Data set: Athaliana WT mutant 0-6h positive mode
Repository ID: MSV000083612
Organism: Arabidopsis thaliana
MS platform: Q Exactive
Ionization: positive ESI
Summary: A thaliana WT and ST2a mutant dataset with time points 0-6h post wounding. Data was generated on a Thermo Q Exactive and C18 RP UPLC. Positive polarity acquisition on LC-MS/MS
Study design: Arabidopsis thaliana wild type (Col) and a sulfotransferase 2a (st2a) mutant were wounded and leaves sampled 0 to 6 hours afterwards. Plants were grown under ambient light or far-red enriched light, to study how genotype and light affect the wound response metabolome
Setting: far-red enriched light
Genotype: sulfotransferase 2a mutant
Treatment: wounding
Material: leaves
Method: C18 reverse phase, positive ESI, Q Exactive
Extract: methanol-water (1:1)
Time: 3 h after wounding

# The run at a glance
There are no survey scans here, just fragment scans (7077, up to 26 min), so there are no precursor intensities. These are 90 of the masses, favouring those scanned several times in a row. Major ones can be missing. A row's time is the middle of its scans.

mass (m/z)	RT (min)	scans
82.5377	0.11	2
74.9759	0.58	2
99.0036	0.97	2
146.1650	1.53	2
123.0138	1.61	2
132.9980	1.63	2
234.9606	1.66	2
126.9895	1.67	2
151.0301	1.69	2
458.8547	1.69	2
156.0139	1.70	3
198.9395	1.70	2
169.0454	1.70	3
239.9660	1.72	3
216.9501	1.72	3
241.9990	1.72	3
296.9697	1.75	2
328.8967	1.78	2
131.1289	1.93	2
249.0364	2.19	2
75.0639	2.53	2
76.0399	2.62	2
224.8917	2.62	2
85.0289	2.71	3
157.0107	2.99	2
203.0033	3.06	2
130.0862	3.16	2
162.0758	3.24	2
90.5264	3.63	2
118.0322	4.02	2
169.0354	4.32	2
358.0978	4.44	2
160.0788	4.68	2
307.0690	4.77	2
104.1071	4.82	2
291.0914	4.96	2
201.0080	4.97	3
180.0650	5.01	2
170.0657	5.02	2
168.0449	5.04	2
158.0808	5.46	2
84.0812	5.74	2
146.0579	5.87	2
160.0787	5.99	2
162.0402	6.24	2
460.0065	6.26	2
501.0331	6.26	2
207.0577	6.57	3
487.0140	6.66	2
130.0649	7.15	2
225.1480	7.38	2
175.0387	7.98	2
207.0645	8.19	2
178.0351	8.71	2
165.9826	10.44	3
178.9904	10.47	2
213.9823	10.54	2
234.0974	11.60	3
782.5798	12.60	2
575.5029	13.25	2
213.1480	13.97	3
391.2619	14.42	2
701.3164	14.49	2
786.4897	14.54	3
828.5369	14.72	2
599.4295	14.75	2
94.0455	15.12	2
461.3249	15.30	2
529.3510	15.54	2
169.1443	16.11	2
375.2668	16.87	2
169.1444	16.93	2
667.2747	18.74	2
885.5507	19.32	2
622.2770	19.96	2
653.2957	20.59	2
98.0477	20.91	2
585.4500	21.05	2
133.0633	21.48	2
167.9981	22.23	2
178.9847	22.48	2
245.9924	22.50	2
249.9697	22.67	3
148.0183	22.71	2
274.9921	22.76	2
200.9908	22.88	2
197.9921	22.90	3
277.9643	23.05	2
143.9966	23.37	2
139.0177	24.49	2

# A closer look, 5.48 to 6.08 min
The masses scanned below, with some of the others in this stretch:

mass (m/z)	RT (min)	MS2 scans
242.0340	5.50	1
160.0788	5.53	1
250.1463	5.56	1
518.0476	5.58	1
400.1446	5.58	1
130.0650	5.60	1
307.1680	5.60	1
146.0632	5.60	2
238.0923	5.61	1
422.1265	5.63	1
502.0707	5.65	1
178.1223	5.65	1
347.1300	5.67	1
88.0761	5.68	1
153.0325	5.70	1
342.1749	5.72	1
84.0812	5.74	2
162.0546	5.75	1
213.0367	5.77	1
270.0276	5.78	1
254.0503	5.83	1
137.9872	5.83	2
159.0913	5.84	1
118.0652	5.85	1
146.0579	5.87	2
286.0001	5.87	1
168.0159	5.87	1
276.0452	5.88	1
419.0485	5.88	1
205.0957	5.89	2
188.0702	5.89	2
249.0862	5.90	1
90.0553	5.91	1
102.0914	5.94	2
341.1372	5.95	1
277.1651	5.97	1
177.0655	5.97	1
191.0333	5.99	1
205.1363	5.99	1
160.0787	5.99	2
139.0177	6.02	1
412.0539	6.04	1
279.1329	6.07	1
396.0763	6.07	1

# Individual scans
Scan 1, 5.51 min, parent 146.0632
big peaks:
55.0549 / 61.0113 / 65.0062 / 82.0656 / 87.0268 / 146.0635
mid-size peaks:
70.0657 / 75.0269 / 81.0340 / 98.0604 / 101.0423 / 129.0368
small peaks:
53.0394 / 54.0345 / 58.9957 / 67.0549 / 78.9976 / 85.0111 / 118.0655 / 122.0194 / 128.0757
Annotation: Composition C6H12NOS+; not identified further. Confidence 1.00. Likely class: Sulfoxides.
Fragment ions:
  54.0345: C3H4N+
  55.0549: C4H7+
  58.9957: C2H3S+
  61.0113: C2H5S+
  65.0062: CH5OS+
  67.0549: C5H7+
  70.0657: C4H8N+
  75.0269: C3H7S+
  81.0340: C5H5O+
  82.0656: C5H8N+
  87.0268: C4H7S+
  98.0604: C5H8NO+
  101.0423: C5H9S+
  129.0368: C6H9OS+
  146.0635: precursor

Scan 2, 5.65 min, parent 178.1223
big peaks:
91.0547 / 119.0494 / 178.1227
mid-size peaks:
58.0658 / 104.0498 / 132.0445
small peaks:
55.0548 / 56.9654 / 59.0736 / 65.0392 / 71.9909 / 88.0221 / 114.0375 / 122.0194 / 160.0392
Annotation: Composition C11H16NO+; not identified further. Confidence 1.00.
Candidates for C11H16NO [M]+, with the chance of each:
  trimethyl-(2-oxo-1-phenylethyl)azanium, C[N+](C)(C)C(C=O)c1ccccc1: 9%
  (4-formylphenyl)methyl-trimethylazanium, C[N+](C)(C)Cc1ccc(C=O)cc1: 9%
  trimethyl(phenacyl)azanium, C[N+](C)(C)CC(=O)c1ccccc1: 7%
  other: 75%
Fragment ions:
  58.0658: C3H8N+
  91.0547: C7H7+
  104.0498: C7H6N+
  119.0494: C8H7O+
  178.1227: precursor

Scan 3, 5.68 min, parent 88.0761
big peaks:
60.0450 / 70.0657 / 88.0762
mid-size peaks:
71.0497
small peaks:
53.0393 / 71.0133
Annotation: Ion C4H10NO+, likely [M+H]+ of C4H9NO; structure open. Confidence 0.91.
Candidates for C4H9NO [M+H]+, with the chance of each:
  N-ethylacetamide, CCNC(C)=O: 41%
  3-methylazetidin-2-ol, CC1CNC1O: 6%
  1-methylazetidin-2-ol, CN1CCC1O: 6%
  2-methylazetidin-2-ol, CC1(O)CCN1: 4%
  other: 43%
Fragment ions:
  53.0393: C4H5+
  60.0450: C2H6NO+
  70.0657: C4H8N+
  71.0497: C4H7O+
  88.0762: precursor

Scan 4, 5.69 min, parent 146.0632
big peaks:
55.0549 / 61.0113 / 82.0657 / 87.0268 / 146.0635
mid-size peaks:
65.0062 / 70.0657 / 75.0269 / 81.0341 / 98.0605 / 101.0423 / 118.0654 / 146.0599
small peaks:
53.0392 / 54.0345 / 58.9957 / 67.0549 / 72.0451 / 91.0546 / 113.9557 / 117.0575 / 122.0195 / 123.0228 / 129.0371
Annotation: Composition C6H12NOS+; not identified further. Confidence 1.00. Likely class: Sulfoxides.
Fragment ions:
  53.0392: C4H5+
  55.0549: C4H7+
  58.9957: C2H3S+
  61.0113: C2H5S+
  65.0062: CH5OS+
  67.0549: C5H7+
  70.0657: C4H8N+
  75.0269: C3H7S+
  81.0341: C5H5O+
  82.0657: C5H8N+
  87.0268: C4H7S+
  98.0605: C5H8NO+
  101.0423: C5H9S+
  129.0371: C6H9OS+
  146.0635: precursor

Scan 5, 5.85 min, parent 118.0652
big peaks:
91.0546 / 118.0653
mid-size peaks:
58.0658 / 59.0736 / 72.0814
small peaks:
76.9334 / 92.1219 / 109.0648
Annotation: Composition C8H8N+; not identified further. A better scan would help confirm this.

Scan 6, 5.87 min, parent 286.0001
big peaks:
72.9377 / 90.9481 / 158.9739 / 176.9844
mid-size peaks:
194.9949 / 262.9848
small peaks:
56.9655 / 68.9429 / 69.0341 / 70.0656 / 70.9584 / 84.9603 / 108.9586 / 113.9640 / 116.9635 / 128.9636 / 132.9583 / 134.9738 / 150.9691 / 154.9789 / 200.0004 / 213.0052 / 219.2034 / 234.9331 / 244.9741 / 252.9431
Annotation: Reads as inorganic or metal-containing ion. Confidence 0.80.

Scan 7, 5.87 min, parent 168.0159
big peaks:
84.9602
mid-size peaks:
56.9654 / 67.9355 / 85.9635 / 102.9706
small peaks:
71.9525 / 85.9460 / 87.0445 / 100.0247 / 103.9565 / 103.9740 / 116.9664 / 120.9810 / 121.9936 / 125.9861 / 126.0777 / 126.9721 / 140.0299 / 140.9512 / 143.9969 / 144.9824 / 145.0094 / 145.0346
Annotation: Reads as inorganic or metal-containing ion. Confidence 0.80.

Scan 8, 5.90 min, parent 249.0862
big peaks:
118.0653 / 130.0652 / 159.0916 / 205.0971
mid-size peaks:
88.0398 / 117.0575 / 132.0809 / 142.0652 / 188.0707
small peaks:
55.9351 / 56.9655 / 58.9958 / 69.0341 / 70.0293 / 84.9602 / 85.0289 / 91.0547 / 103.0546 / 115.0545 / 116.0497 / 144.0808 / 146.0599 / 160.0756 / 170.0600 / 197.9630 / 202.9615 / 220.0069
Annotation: Ion C12H13N2O4+, likely [M+H]+ of C12H12N2O4; structure open. Confidence 0.94. Likely class: Carboxylic acids and derivatives.
Fragment ions:
  88.0398: C3H6NO2+
  91.0547: C7H7+
  103.0546: C8H7+
  115.0545: C9H7+
  116.0497: C8H6N+
  117.0575: C8H7N+•
  118.0653: C8H8N+
  130.0652: C9H8N+
  132.0809: C9H10N+
  142.0652: C10H8N+
  146.0599: C9H8NO+
  159.0916: C10H11N2+
  170.0600: C11H8NO+
  188.0707: C11H10NO2+
  205.0971: C11H13N2O2+

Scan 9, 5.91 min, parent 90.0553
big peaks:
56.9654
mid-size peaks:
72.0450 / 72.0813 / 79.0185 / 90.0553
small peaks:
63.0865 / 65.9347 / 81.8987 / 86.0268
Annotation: Ion C3H8NO2+, likely [M+H]+ of C3H7NO2; structure open. Some main peaks are unassigned, so the spectrum may be mixed.

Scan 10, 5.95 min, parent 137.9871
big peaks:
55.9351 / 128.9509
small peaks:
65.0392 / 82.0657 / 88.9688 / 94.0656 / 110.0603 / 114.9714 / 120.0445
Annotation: Reads as inorganic or metal-containing ion. Confidence 0.80.

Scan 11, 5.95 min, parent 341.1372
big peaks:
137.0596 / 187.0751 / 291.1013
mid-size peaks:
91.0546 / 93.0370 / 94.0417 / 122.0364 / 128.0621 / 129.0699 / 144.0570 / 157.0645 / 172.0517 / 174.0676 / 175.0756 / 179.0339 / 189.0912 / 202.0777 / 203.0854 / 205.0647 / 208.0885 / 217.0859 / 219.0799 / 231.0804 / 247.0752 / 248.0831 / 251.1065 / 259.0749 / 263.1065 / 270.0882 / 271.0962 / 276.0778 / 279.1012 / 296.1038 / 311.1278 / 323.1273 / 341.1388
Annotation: Tentatively pinoresinol, COc1cc(C2OCC3C(c4ccc(O)c(OC)c4)OCC23)ccc1O or a related isomer (C20H22O6, [M+H-H2O]+). Confidence 0.65.
Candidates for C20H22O6 [M+H-H2O]+, with the chance of each:
  pinoresinol, COc1cc(C2OCC3C(c4ccc(O)c(OC)c4)OCC23)ccc1O: 48%
  COc1cc(C2c3cc(O)c(OC)cc3CC3C(O)OCC23)ccc1O: 8%
  COc1cc(C2c3cc(O)c(OC)cc3C(O)C3COCC23)ccc1O: 7%
  other: 37%
Fragment ions:
  91.0546: C7H7+
  94.0417: C6H6O+•
  122.0364: C7H6O2+•
  128.0621: C10H8+•
  129.0699: C10H9+
  137.0596: C8H9O2+
  144.0570: C10H8O+•
  157.0645: C11H9O+
  172.0517: C11H8O2+•
  174.0676: C11H10O2+•
  175.0756: C11H11O2+
  179.0339: C9H7O4+
  187.0751: C12H11O2+
  189.0912: C12H13O2+
  202.0777: C16H10+•
  203.0854: C16H11+
  205.0647: C15H9O+
  217.0859: C13H13O3+
  231.0804: C17H11O+
  247.0752: C17H11O2+
  248.0831: C17H12O2+•
  251.1065: C17H15O2+
  263.1065: C18H15O2+
  271.0962: C16H15O4+
  276.0778: C18H12O3+•
  291.1013: C19H15O3+
  311.1278: C19H19O4+
  341.1388: precursor

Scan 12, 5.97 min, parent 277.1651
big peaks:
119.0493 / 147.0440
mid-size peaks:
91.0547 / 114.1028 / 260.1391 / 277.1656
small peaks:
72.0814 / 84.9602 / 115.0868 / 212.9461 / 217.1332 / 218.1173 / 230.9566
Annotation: Level 2: Coumaroyl agmatine | C14H20N4O2 | [M+H]+ | NC(N)=NCCCCNC(=O)C=Cc1ccc(O)cc1. Compound class: Phenylpropanoids and polyketides / Cinnamic acids and derivatives.
Fragment ions:
  72.0814: C4H10N+
  91.0547: C7H7+ benzyl/tropylium
  114.1028: C5H12N3+
  115.0868: C5H11N2O+
  119.0493: C8H7O+
  147.0440: C9H7O2+ coumaroyl acylium
  260.1391: C14H18N3O2+
  277.1656: precursor

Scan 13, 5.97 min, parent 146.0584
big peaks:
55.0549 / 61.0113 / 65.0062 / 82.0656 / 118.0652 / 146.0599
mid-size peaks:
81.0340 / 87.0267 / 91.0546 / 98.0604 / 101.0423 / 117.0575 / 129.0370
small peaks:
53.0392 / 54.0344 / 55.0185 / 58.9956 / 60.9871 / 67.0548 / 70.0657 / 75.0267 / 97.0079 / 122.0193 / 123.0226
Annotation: Neutral losses: CO to 118.0652. Low-mass fragments fit 118.0652 C8H8N+, 98.0604 C5H8NO+, 91.0546 C7H7+, 82.0656 C5H8N+, 81.0340 C5H5O+, 70.0657 C4H8N+, 55.0549 C4H7+, 53.0392 C4H5+. No formula scored well. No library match.

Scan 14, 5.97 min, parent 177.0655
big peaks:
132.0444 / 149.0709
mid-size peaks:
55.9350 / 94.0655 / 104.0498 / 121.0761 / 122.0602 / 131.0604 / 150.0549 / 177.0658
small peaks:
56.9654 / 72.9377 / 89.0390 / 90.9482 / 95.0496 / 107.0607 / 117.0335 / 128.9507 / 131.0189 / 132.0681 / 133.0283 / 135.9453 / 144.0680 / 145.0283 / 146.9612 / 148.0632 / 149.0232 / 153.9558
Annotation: Tentatively N-(5-hydroxy-1H-indol-3-yl)formamide, O=CNc1c[nH]c2ccc(O)cc12 or a related isomer (C9H8N2O2, [M+H]+). Confidence 0.51.
Candidates for C9H8N2O2 [M+H]+, with the chance of each:
  N-(5-hydroxy-1H-indol-3-yl)formamide, O=CNc1c[nH]c2ccc(O)cc12: 28%
  other: 72%
Fragment ions:
  89.0390: C7H5+
  94.0655: C6H8N+
  95.0496: C6H7O+
  104.0498: C7H6N+
  121.0761: C7H9N2+
  122.0602: C7H8NO+
  131.0604: C8H7N2+
  132.0444: C8H6NO+
  149.0709: C8H9N2O+
  150.0549: C8H8NO2+
  177.0658: precursor

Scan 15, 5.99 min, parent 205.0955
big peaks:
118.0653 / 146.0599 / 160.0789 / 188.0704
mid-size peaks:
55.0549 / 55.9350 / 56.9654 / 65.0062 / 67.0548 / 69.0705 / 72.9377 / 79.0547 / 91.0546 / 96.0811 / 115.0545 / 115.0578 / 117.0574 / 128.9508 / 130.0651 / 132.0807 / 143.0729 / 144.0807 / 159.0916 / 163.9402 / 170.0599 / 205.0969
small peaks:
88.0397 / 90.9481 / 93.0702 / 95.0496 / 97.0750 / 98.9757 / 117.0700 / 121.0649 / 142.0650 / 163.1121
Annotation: Ion C11H13N2O2+, likely [M+H]+ of C11H12N2O2; structure open. Confidence 1.00.
Candidates for C11H12N2O2 [M+H]+, with the chance of each:
  Tryptophan, NC(Cc1c[nH]c2ccccc12)C(=O)O: 13%
  other: 87%
Fragment ions:
  55.0549: C4H7+
  67.0548: C5H7+
  69.0705: C5H9+
  79.0547: C6H7+
  88.0397: C3H6NO2+
  91.0546: C7H7+
  93.0702: C7H9+
  95.0496: C6H7O+
  96.0811: C6H10N+
  115.0545: C9H7+
  117.0574: C8H7N+•
  117.0700: C9H9+
  118.0653: C8H8N+
  121.0649: C8H9O+
  130.0651: C9H8N+
  132.0807: C9H10N+
  142.0650: C10H8N+
  143.0729: C10H9N+•
  144.0807: C10H10N+
  146.0599: C9H8NO+
  159.0916: C10H11N2+
  170.0599: C11H8NO+
  188.0704: C11H10NO2+
  205.0969: precursor

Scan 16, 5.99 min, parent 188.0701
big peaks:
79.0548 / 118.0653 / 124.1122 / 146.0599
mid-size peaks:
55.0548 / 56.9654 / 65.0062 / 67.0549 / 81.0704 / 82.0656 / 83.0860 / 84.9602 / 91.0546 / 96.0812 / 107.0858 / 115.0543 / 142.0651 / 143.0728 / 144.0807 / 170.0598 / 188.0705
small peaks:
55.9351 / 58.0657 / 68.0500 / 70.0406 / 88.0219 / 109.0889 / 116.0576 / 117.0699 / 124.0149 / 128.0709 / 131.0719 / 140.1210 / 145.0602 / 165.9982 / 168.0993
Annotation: Composition C11H10NO2+; not identified further. Confidence 1.00.
Fragment ions:
  67.0549: C5H7+
  68.0500: C4H6N+
  79.0548: C6H7+
  91.0546: C7H7+
  115.0543: C9H7+
  117.0699: C9H9+
  118.0653: C8H8N+
  142.0651: C10H8N+
  143.0728: C10H9N+•
  144.0807: C10H10N+
  146.0599: C9H8NO+
  170.0598: C11H8NO+
  188.0705: precursor

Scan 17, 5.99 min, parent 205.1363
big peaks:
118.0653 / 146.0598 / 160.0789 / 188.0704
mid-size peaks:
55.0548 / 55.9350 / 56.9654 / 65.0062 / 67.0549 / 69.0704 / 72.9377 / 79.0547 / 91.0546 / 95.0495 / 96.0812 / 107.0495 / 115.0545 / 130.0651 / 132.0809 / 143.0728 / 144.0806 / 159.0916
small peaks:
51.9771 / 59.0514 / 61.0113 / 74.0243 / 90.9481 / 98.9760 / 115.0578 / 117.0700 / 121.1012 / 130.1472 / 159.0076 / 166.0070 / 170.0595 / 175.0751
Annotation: Tentative composition C9H21N2OS+. This spectrum alone may not be enough to confirm it. Some main peaks are unassigned, so the spectrum may be mixed.

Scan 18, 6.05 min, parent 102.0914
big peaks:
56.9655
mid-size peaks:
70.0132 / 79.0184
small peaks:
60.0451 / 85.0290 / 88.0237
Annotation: Tentative composition C5H12NO+. This spectrum alone may not be enough to confirm it. Some main peaks are unassigned, so the spectrum may be mixed.

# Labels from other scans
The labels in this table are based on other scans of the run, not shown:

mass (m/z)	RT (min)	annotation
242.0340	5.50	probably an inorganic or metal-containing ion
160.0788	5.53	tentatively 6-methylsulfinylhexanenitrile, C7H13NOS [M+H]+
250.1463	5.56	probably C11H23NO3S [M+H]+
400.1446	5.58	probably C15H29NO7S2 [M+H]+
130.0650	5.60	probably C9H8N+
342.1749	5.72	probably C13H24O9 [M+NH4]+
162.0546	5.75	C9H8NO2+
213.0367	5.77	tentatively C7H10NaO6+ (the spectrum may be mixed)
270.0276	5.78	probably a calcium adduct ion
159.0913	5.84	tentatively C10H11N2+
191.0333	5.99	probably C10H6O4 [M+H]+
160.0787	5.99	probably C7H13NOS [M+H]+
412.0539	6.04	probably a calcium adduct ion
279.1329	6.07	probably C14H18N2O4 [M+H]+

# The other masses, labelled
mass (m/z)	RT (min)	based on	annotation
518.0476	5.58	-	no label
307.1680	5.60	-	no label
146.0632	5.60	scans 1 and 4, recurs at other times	C6H12NOS+ (perhaps background, or a peak's tail)
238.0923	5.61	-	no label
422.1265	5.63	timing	probably [M+Na]+ of the molecule that gives 400.1446 (C15H29NO7S2)
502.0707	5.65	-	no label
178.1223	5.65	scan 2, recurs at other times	C11H16NO+ (perhaps background, or a peak's tail)
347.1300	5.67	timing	probably [M+Na]+ of the molecule that gives 342.1749 (C13H24O9)
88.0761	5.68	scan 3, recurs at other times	probably C4H9NO [M+H]+ (perhaps background, or a peak's tail)
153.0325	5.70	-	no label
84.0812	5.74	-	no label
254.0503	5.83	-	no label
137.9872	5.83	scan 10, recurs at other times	probably an inorganic or metal-containing ion (perhaps background, or a peak's tail)
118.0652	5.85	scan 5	probably C8H8N+
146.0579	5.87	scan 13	no label
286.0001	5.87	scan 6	probably an inorganic or metal-containing ion
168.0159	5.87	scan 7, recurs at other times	probably an inorganic or metal-containing ion (perhaps background, or a peak's tail)
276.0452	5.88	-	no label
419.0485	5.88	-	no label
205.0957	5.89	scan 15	probably C11H12N2O2 [M+H]+
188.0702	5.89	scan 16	C11H10NO2+
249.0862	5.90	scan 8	probably C12H12N2O4 [M+H]+
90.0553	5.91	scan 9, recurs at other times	probably C3H7NO2 [M+H]+ (the spectrum may be mixed) (perhaps background, or a peak's tail)
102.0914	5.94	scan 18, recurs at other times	tentatively C5H12NO+ (the spectrum may be mixed) (perhaps background, or a peak's tail)
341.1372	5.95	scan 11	tentatively pinoresinol or an isomer, C20H22O6 [M+H-H2O]+
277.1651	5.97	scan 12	putatively Coumaroyl agmatine, C14H20N4O2 [M+H]+
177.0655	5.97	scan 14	tentatively N-(5-hydroxy-1H-indol-3-yl)formamide or an isomer, C9H8N2O2 [M+H]+
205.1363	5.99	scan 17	tentatively C9H21N2OS+ (the spectrum may be mixed)
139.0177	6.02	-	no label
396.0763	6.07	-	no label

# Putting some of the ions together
- At 5.58 min, 2 masses probably come from one molecule, C15H29NO7S2: 400.1446 [M+H]+ and 422.1265 [M+Na]+.
- At 5.72 min, 2 masses probably come from one molecule, C13H24O9: 342.1749 [M+NH4]+ and 347.1300 [M+Na]+.